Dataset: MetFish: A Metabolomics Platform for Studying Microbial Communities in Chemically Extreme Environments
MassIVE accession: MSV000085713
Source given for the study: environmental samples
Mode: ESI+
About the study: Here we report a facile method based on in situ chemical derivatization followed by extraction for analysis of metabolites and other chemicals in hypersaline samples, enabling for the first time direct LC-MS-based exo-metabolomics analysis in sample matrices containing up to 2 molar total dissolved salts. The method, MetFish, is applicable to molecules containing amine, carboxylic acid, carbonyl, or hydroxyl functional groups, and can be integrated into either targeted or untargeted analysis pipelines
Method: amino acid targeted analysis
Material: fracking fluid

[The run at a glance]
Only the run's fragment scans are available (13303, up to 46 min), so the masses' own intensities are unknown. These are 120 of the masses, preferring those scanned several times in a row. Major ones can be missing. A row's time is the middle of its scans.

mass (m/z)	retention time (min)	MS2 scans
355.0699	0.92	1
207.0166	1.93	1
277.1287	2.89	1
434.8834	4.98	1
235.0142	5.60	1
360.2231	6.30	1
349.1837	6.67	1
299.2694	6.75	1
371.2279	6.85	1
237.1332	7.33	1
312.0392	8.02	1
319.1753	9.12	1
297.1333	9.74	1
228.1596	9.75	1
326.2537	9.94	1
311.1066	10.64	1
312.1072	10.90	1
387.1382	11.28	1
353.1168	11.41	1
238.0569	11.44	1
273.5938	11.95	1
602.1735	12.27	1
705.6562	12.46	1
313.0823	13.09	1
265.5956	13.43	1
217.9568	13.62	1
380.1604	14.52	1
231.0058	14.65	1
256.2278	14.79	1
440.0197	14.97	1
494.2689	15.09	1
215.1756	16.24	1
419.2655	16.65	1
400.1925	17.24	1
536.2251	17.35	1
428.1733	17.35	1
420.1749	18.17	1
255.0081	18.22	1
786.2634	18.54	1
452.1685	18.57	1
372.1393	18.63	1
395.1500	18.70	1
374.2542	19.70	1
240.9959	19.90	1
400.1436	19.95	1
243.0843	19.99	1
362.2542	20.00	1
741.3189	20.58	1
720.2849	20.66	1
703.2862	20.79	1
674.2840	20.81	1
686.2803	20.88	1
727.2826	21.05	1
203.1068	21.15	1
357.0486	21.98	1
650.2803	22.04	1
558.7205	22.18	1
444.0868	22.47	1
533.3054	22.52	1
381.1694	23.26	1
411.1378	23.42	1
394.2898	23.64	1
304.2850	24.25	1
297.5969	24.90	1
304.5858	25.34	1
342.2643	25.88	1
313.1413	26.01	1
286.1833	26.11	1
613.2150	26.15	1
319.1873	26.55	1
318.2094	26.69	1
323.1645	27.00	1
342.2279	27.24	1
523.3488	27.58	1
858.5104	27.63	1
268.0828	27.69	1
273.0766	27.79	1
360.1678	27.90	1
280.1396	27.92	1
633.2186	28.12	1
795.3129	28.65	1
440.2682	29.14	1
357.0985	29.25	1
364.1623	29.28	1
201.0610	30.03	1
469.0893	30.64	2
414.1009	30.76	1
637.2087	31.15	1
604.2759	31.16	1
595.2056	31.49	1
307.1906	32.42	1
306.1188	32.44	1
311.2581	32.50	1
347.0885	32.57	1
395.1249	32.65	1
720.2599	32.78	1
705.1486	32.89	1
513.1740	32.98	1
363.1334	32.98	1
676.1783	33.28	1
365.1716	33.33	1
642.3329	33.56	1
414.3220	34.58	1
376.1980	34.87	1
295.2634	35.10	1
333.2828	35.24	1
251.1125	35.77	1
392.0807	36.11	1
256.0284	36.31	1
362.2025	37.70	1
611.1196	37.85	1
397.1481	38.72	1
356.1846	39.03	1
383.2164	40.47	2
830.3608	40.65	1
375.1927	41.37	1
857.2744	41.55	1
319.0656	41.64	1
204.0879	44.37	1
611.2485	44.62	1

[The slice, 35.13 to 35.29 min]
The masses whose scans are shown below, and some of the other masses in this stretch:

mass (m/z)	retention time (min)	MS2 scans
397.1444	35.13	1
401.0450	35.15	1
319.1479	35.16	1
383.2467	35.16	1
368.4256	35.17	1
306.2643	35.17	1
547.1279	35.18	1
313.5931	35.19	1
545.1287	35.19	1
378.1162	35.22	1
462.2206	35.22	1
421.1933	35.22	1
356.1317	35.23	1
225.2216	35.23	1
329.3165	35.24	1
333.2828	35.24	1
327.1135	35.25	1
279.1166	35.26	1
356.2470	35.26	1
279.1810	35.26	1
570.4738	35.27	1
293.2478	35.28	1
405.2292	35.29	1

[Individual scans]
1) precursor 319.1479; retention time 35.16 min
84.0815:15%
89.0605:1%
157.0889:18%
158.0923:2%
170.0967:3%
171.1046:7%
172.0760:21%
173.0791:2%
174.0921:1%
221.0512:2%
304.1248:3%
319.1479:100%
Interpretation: Composition C17H23N2O2S+; not identified further.
Peaks: 319.1479 = C17H23N2O2S+ precursor; 304.1248 = C16H20N2O2S+•; 221.0512 = C11H11NO2S+•; 172.0760 = C11H10NO+; 157.0889 = C11H11N+•; 84.0815 = C5H10N+

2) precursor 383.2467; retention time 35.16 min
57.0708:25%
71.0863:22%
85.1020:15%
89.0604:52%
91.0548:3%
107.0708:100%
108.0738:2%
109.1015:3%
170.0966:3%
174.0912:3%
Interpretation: [M+H]+ of C18H38O6S; a weak lead is 2-(2-tetradecoxyethoxy)ethyl hydrogen sulfate, CCCCCCCCCCCCCCOCCOCCOS(=O)(=O)O or something close to it. Class: Organic sulfuric acids and derivatives.
Possible structures for C18H38O6S [M+H]+ (probability): 2-(2-tetradecoxyethoxy)ethyl hydrogen sulfate, CCCCCCCCCCCCCCOCCOCCOS(=O)(=O)O, p=38%; something else, p=62%
Peaks: 107.0708 = C4H11O3+; 89.0604 = C4H9O2+; 85.1020 = C6H13+; 71.0863 = C5H11+; 57.0708 = C4H9+

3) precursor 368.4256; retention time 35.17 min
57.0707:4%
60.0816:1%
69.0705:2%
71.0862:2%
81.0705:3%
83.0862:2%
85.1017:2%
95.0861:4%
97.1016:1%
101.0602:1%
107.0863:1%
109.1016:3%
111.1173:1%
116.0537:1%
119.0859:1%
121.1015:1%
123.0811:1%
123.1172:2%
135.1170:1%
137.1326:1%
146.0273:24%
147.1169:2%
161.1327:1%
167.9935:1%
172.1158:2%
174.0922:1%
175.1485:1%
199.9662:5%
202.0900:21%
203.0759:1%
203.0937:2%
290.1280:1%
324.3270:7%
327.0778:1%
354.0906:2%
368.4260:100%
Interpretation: By mass alone: 147.1169 C11H15+, 135.1170 C10H15+, 123.1172 C9H15+, 123.0811 C8H11O+, 111.1173 C8H15+, 109.1016 C8H13+, 95.0861 C7H11+, 85.1017 C6H13+, 83.0862 C6H11+, 81.0705 C6H9+, 71.0862 C5H11+, 69.0705 C5H9+, 57.0707 C4H9+. Formula: undetermined. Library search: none.

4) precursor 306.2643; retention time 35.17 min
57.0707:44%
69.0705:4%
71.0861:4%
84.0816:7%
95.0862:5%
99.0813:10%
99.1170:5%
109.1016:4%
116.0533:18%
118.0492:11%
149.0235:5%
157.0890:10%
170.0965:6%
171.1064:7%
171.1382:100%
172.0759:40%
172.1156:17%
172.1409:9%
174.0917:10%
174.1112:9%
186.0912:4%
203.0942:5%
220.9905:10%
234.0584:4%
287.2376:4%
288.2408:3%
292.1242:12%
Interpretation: Best ion formula, uncertain: C16H36NO4+. Some main peaks are unassigned, so the spectrum may be mixed.

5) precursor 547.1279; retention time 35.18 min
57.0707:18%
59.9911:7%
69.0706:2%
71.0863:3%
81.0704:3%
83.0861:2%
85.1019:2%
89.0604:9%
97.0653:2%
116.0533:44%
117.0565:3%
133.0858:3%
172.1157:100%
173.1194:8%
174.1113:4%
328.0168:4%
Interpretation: By mass alone: 89.0604 C4H9O2+, 57.0707 C4H9+. Formula: undetermined. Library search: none.

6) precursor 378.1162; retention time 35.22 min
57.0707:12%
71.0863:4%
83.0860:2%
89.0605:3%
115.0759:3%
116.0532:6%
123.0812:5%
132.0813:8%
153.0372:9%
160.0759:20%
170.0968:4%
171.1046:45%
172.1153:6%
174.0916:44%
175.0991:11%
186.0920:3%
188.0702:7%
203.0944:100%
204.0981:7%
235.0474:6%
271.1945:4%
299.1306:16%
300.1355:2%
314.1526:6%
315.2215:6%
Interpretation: By mass alone: 132.0813 C9H10N+, 57.0707 C4H9+. Formula: undetermined. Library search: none.

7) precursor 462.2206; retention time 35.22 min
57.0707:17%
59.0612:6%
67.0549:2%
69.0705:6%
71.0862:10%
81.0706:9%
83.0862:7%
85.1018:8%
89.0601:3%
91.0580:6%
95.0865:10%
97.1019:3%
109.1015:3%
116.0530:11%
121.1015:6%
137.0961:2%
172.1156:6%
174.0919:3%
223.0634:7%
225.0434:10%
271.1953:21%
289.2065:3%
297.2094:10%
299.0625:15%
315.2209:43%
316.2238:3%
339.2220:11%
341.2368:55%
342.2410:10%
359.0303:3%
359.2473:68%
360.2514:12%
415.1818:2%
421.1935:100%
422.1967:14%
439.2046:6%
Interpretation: By mass alone: 121.1015 C9H13+, 95.0865 C7H11+, 85.1018 C6H13+, 83.0862 C6H11+, 81.0706 C6H9+, 71.0862 C5H11+, 69.0705 C5H9+, 59.0612 C2H7N2+, 57.0707 C4H9+. Formula: undetermined. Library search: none.

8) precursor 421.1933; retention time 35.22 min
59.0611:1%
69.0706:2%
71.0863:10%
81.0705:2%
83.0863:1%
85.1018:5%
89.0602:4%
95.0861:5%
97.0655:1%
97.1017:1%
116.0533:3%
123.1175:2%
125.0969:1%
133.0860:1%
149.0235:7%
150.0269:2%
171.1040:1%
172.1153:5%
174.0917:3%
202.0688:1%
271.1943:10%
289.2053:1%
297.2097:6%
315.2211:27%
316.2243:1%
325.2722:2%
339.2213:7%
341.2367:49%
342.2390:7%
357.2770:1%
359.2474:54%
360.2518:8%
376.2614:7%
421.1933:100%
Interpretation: Losses from the precursor: SO3 to 341.2367. By mass alone: 95.0861 C7H11+, 89.0602 C4H9O2+, 85.1018 C6H13+, 71.0863 C5H11+. Formula: undetermined. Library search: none.

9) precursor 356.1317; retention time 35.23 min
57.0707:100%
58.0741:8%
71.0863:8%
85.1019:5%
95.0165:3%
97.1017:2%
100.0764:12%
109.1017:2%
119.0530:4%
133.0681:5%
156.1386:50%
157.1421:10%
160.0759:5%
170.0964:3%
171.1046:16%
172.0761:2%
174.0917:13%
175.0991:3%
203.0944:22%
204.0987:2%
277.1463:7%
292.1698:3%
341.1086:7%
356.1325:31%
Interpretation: C20H22NO3S+; most likely C20H21NO3S as [M+H]+. No structure assigned. A better scan would help confirm this.
Peaks: 356.1325 = C20H22NO3S+ precursor; 203.0944 = C12H13NO2+•; 160.0759 = C10H10NO+; 133.0681 = C6H13OS+; 100.0764 = C5H10NO+; 85.1019 = C6H13+; 71.0863 = C5H11+; 57.0707 = C4H9+

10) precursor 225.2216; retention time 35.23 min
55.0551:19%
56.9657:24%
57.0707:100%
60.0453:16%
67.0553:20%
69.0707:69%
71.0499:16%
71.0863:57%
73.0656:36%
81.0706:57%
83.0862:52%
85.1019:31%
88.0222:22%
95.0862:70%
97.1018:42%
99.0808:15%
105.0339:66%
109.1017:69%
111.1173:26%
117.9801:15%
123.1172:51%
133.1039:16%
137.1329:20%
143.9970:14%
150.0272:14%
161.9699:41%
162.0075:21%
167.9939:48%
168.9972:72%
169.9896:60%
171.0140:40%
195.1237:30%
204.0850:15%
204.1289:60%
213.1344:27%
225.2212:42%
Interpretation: Composition C15H29O+; not identified further.
Peaks: 225.2212 = C15H29O+ precursor; 137.1329 = C10H17+; 123.1172 = C9H15+; 111.1173 = C8H15+; 109.1017 = C8H13+; 99.0808 = C6H11O+; 97.1018 = C7H13+; 95.0862 = C7H11+; 85.1019 = C6H13+; 83.0862 = C6H11+; 81.0706 = C6H9+; 73.0656 = C4H9O+; 71.0863 = C5H11+; 71.0499 = C4H7O+; 69.0707 = C5H9+; 67.0553 = C5H7+; 57.0707 = C4H9+; 55.0551 = C4H7+

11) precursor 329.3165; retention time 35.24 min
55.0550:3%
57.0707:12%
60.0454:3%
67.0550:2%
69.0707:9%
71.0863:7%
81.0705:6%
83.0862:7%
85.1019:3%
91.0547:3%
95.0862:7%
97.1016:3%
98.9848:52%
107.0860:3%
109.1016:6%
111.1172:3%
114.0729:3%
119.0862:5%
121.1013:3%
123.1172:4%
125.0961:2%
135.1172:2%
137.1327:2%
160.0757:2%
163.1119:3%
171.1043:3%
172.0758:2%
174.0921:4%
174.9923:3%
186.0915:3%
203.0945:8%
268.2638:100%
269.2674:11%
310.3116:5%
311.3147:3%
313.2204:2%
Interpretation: C19H41N2O2+; most likely C19H40N2O2 as [M+H]+. No structure assigned.
Possible structures for C19H40N2O2 [M+H]+ (probability): N,N-dimethyl-3-(tetradecanoylamino)propan-1-amine oxide, CCCCCCCCCCCCCC(=O)NCCC[N+](C)(C)[O-], p=43%; something else, p=57%
Peaks: 268.2638 = C17H34NO+; 123.1172 = C9H15+; 119.0862 = C9H11+; 109.1016 = C8H13+; 95.0862 = C7H11+; 83.0862 = C6H11+; 81.0705 = C6H9+; 71.0863 = C5H11+; 69.0707 = C5H9+; 57.0707 = C4H9+

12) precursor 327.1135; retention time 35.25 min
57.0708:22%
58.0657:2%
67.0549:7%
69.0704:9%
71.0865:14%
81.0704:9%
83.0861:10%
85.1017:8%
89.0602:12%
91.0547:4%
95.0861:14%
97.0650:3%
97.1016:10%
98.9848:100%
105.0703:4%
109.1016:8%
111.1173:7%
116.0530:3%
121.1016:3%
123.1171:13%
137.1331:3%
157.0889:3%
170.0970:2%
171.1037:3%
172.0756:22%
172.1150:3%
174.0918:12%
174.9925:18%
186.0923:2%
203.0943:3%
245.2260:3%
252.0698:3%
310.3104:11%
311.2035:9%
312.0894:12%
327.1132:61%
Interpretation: By mass alone: 123.1171 C9H15+, 111.1173 C8H15+, 109.1016 C8H13+, 97.1016 C7H13+, 95.0861 C7H11+, 89.0602 C4H9O2+, 85.1017 C6H13+, 83.0861 C6H11+, 81.0704 C6H9+, 71.0865 C5H11+, 69.0704 C5H9+, 67.0549 C5H7+, 57.0708 C4H9+. Formula: undetermined. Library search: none.

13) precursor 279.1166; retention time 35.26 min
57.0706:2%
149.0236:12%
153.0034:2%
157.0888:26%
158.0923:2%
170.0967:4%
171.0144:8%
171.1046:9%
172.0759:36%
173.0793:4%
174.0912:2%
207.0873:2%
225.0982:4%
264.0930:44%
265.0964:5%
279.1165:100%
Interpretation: C14H19N2O2S+; most likely C14H18N2O2S as [M+H]+. No structure assigned.
Possible structures for C14H18N2O2S [M+H]+ (probability): 5-(dimethylamino)-N,N-dimethylnaphthalene-1-sulfonamide, CN(C)c1cccc2c(S(=O)(=O)N(C)C)cccc12, p=21%; 5-(dimethylamino)-N-ethylnaphthalene-1-sulfonamide, CCNS(=O)(=O)c1cccc2c(N(C)C)cccc12, p=17%; something else, p=62%
Peaks: 279.1165 = C14H19N2O2S+ precursor; 264.0930 = C13H16N2O2S+•; 172.0759 = C11H10NO+; 157.0888 = C11H11N+•; 57.0706 = C4H9+

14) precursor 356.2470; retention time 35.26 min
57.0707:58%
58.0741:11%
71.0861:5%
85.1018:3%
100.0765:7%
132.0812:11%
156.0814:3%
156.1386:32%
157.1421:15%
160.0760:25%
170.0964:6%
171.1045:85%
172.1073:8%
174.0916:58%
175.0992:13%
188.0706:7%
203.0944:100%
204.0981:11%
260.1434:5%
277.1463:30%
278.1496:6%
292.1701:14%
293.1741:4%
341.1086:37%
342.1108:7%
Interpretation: By mass alone: 132.0812 C9H10N+, 100.0765 C5H10NO+, 71.0861 C5H11+, 57.0707 C4H9+. Formula: undetermined. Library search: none.

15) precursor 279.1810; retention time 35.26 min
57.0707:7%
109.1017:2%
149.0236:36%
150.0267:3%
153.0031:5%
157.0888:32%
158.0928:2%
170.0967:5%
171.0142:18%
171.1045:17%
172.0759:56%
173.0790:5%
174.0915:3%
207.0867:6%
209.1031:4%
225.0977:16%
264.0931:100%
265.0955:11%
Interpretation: By mass alone: 57.0707 C4H9+. Formula: undetermined. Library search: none.

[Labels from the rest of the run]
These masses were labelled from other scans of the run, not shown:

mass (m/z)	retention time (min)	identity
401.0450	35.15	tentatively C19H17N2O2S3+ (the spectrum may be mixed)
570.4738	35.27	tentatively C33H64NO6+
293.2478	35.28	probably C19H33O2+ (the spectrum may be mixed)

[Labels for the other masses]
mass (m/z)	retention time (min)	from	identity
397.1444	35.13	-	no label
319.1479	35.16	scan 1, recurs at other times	C17H23N2O2S+ (perhaps background, or a peak's tail)
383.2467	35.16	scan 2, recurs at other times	tentatively 2-(2-tetradecoxyethoxy)ethyl hydrogen sulfate or an isomer, C18H38O6S [M+H]+, usually a lab contaminant (perhaps background, or a peak's tail)
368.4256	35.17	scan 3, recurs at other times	no label (perhaps background, or a peak's tail)
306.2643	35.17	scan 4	tentatively C16H36NO4+ (the spectrum may be mixed)
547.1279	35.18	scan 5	no label
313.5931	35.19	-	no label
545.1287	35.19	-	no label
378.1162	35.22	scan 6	no label
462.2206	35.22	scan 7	no label
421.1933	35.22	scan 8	no label
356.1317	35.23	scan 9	probably C20H21NO3S [M+H]+
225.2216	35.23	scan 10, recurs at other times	C15H29O+ (perhaps background, or a peak's tail)
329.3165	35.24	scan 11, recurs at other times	probably C19H40N2O2 [M+H]+ (perhaps background, or a peak's tail)
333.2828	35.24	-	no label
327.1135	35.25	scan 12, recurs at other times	no label (perhaps background, or a peak's tail)
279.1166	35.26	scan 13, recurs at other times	probably C14H18N2O2S [M+H]+ (perhaps background, or a peak's tail)
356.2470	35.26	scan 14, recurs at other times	no label (perhaps background, or a peak's tail)
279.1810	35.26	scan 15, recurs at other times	no label (perhaps background, or a peak's tail)
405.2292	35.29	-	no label